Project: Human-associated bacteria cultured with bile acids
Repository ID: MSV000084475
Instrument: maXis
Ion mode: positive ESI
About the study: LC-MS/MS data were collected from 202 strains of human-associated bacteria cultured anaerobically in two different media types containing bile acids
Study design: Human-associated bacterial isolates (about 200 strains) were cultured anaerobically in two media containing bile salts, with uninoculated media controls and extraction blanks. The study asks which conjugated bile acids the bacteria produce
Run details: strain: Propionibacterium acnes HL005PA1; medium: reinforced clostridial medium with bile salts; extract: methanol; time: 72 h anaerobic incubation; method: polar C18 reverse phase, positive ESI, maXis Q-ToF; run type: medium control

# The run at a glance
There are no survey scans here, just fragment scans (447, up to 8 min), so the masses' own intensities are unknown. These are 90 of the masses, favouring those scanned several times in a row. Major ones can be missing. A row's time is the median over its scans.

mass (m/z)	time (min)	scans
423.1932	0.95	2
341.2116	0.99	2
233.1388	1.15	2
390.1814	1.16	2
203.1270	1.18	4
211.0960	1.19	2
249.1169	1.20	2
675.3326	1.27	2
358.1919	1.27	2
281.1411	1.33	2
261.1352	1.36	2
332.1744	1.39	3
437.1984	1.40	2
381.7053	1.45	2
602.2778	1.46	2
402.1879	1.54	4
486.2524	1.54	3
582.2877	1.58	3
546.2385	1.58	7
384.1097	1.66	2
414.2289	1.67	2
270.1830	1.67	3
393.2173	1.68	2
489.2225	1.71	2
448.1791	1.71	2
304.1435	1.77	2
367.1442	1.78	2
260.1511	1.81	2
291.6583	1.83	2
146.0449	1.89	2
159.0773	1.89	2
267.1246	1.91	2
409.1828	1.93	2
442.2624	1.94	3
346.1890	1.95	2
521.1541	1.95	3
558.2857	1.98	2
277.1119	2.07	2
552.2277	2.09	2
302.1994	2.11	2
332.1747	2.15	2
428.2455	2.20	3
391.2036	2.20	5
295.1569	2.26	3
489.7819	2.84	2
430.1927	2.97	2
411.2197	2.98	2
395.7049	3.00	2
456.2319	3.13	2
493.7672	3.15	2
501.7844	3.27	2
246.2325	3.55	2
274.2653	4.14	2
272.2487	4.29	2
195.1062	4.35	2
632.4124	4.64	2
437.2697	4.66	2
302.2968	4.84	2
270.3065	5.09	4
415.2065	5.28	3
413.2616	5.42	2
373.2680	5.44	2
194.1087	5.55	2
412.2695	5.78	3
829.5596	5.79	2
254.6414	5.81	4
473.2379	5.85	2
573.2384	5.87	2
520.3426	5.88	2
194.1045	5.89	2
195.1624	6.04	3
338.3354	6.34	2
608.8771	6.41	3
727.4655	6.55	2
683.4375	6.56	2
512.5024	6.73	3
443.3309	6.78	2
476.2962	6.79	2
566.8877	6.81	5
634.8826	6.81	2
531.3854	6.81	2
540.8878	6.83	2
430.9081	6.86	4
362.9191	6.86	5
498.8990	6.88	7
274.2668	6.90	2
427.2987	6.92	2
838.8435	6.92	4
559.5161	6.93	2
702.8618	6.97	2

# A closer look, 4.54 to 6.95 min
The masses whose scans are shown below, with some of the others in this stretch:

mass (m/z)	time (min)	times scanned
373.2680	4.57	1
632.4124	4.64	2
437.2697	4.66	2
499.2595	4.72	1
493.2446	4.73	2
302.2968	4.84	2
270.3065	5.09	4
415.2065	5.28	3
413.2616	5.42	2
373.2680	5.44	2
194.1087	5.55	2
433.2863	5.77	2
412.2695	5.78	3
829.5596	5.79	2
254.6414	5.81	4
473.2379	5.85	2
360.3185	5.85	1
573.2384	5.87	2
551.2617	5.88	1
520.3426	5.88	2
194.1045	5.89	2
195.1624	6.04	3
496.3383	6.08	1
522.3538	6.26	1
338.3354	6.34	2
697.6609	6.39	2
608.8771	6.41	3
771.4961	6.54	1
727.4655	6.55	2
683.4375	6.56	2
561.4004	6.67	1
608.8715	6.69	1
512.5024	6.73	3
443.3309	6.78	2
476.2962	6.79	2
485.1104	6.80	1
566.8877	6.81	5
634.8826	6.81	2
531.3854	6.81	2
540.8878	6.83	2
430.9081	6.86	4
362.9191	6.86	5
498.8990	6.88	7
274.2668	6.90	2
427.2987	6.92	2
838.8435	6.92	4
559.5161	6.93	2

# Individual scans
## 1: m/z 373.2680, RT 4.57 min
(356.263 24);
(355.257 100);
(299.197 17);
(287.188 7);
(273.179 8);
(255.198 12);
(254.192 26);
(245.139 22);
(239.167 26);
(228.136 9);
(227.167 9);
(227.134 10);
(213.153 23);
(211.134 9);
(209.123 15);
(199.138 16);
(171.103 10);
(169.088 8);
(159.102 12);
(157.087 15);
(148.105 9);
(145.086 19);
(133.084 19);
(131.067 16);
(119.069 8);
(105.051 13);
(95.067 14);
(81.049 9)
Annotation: Mass differences fit H2O to 355.257. Formula candidates: C19H37N2O5+ 0.54. The first would be C19H36N2O5 as [M+H]+. Under C19H37N2O5+: assigned product ions: 355.257 C19H35N2O4+, 299.197 C15H27N2O4+, 254.192 C18H24N+, 245.139 C12H21O5+, 211.134 C12H19O3+, 159.102 C8H15O3+, 157.087 C8H13O3+, 145.086 C7H13O3+. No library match.

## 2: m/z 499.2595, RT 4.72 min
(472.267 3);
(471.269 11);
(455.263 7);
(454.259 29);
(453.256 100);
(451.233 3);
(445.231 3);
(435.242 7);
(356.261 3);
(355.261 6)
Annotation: Formula candidates: C28H36FN2O5+ 0.12. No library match.

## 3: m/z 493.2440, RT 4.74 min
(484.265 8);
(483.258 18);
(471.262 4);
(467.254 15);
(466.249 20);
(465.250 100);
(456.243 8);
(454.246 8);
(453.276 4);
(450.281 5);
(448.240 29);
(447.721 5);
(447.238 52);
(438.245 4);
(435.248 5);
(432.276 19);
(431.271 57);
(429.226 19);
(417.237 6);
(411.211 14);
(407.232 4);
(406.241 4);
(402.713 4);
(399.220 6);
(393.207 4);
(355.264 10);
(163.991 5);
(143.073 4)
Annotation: Tentative composition C27H33N4O5+. This scan alone may not settle the call.

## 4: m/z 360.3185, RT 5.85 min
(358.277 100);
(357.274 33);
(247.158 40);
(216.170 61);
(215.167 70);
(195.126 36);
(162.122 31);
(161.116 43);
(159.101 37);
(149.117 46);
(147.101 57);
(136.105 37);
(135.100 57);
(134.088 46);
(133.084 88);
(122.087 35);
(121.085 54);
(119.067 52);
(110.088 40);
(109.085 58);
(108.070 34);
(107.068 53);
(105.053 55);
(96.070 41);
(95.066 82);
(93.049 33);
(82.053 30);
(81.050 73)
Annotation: Small ions: 149.117 C7H17O3+, 121.085 C5H13O3+. No confident formula. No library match.

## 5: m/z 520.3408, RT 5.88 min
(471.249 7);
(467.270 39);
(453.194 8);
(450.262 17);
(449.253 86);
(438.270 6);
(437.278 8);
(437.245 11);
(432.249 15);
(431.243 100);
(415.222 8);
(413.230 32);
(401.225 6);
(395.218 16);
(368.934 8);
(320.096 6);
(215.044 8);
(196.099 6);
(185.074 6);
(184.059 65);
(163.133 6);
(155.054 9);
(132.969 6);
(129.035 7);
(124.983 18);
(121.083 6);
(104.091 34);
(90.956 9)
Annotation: Tentatively the lipid LPC 18:2 (C26H50NO7P, [M+H]+). This scan alone may not settle the call. Estimated probability 0.58.
Peak assignments: 450.262 = C21H41NO7P+; 431.243 = C21H38NO6P+•; 395.218 = C18H36O7P+; 163.133 = C8H19O3+; 132.969 = C3H2O4P+

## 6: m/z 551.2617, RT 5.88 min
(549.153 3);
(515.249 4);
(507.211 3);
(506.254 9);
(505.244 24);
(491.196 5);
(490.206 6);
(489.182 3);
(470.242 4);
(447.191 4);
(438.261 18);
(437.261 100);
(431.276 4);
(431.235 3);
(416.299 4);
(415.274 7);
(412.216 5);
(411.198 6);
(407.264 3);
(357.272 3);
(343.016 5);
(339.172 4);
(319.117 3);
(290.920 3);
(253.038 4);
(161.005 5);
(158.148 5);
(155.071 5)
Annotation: Tentative composition C30H40NaO8+. This scan alone may not settle the call. Some main peaks are unassigned, so the spectrum may be mixed.

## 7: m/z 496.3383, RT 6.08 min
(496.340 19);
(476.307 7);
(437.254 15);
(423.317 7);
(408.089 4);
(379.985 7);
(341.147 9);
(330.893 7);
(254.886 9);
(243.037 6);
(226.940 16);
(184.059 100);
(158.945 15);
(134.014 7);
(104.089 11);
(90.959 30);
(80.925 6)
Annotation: Tentative composition C24H51NO7P+. This scan alone may not settle the call.

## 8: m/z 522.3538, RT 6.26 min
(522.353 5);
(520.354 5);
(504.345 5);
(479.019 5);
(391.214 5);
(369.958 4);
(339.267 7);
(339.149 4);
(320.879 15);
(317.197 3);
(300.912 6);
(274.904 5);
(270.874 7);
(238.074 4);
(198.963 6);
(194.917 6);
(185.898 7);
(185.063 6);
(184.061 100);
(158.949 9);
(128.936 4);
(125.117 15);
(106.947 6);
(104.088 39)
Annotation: Tentative composition C26H53NO7P+. This scan alone may not settle the call. Estimated probability 0.77.
Peak assignments: 522.353 = precursor; 504.345 = C26H51NO6P+; 184.061 = C8H10NO4+

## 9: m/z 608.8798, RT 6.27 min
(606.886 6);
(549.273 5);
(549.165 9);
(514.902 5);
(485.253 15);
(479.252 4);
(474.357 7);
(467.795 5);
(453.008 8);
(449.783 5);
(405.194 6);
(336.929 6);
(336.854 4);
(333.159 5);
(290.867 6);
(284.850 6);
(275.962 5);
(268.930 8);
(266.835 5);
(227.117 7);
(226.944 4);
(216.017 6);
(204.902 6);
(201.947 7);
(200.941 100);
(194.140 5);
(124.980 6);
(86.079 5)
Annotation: Likely inorganic or metal-containing ion. This scan alone may not settle the call. Estimated probability 0.64.

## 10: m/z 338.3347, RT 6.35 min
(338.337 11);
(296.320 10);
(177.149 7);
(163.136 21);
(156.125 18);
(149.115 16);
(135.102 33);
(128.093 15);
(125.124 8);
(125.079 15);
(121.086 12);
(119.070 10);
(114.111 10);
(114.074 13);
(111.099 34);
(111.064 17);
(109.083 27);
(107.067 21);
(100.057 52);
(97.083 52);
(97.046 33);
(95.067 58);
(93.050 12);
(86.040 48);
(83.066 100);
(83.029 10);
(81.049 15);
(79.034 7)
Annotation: Small ions: 135.102 C6H15O3+, 121.086 C5H13O3+, 119.070 C5H11O3+. No confident formula. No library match.

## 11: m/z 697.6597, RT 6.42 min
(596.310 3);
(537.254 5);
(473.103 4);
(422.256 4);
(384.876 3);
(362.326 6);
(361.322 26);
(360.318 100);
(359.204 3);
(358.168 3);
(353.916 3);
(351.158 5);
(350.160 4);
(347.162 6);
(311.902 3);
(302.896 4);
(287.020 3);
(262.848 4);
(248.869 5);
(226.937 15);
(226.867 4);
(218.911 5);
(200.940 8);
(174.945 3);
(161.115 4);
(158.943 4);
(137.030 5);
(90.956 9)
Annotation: Tentative composition C44H86N2NaO2+. This scan alone may not settle the call. Some main peaks are unassigned, so the spectrum may be mixed.

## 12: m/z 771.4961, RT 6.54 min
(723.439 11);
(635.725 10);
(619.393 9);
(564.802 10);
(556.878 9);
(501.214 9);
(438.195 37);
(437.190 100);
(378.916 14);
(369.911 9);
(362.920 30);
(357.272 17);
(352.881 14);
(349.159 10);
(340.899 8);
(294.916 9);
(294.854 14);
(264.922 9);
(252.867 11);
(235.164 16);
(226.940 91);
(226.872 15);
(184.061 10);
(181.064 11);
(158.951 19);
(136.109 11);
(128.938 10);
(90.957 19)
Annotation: Tentative composition C40H72N2O10P+. This scan alone may not settle the call.

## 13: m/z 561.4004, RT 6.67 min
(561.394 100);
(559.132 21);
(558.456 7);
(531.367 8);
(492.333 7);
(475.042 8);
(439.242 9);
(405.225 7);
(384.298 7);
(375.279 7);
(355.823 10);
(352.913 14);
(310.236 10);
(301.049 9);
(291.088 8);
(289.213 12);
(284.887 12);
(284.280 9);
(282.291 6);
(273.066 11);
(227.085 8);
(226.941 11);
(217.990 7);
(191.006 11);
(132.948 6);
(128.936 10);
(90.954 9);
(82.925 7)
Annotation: Tentative composition C28H58NaO9+. This scan alone may not settle the call.

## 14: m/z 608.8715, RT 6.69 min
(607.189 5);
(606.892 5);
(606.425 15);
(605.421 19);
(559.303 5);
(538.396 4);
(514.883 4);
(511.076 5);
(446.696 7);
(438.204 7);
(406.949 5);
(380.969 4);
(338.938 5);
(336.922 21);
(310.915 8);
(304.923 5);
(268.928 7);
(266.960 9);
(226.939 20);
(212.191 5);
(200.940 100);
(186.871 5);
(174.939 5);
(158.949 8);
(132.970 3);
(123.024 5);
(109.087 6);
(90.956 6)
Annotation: Likely inorganic or metal-containing ion. Estimated probability 0.65.

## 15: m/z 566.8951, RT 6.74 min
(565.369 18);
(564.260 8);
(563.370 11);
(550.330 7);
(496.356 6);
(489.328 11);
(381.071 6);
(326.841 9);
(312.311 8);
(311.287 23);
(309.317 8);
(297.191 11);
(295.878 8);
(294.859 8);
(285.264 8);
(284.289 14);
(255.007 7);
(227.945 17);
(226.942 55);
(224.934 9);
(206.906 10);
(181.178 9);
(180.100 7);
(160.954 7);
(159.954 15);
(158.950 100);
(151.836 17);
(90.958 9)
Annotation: Likely inorganic or metal-containing ion. This scan alone may not settle the call. Estimated probability 0.53.

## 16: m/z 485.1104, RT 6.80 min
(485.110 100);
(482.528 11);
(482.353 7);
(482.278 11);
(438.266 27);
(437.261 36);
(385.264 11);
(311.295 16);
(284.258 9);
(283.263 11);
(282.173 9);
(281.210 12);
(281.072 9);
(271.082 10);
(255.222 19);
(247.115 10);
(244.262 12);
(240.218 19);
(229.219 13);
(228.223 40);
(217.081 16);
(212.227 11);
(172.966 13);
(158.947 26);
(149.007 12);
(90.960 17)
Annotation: Tentative composition C23H21F3N2NaO3S+. This ion alone may not settle the call. Some main peaks are unassigned, so the spectrum may be mixed.

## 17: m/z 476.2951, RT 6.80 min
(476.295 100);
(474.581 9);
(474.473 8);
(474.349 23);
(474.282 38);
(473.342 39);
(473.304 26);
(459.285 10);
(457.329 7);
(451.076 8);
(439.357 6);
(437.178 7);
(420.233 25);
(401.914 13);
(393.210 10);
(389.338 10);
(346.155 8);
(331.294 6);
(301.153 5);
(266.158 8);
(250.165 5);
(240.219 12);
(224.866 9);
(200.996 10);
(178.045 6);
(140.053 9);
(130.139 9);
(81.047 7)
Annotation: Tentative composition C25H43NNaO6+. This scan alone may not settle the call.

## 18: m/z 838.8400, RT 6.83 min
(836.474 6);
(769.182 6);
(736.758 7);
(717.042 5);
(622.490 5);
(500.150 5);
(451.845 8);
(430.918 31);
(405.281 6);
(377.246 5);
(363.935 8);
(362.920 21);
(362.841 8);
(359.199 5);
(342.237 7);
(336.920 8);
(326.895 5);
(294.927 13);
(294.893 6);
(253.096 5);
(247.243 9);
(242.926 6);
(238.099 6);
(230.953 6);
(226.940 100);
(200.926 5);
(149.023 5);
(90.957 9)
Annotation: Likely salt cluster ion. This scan alone may not settle the call. Estimated probability 0.69.

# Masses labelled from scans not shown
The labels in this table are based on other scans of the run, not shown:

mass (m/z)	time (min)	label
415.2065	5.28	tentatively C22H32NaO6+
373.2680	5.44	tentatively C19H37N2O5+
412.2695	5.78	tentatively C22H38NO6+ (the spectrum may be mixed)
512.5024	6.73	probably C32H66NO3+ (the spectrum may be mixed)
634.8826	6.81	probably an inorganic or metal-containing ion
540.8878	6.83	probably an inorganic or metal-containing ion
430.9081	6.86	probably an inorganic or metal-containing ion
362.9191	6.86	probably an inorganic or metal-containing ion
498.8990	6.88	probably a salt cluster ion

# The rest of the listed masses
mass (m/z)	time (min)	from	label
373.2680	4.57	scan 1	unlabelled
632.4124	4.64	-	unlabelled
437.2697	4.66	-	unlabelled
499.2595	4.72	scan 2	unlabelled
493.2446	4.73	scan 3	tentatively C27H33N4O5+
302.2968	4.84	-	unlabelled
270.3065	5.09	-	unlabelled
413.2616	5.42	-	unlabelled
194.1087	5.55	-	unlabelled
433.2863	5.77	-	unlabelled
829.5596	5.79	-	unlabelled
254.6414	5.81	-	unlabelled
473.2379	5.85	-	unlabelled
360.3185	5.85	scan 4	unlabelled
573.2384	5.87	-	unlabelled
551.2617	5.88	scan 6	tentatively C30H40NaO8+ (the spectrum may be mixed)
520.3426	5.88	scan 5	tentatively LPC 18:2, C26H50NO7P [M+H]+
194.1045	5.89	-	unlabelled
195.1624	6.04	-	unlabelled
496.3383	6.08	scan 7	tentatively C24H51NO7P+
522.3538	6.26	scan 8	tentatively C26H53NO7P+
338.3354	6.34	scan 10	unlabelled
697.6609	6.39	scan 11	tentatively C44H86N2NaO2+ (the spectrum may be mixed)
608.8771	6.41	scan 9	probably an inorganic or metal-containing ion
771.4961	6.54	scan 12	tentatively C40H72N2O10P+
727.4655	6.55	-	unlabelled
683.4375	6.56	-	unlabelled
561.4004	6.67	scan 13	tentatively C28H58NaO9+
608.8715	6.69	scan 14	probably an inorganic or metal-containing ion
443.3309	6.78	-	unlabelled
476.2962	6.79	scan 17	tentatively C25H43NNaO6+
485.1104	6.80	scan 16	tentatively C23H21F3N2NaO3S+ (the spectrum may be mixed)
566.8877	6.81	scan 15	probably an inorganic or metal-containing ion
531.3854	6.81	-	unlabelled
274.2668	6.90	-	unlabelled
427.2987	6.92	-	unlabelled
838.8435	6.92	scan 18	probably a salt cluster ion
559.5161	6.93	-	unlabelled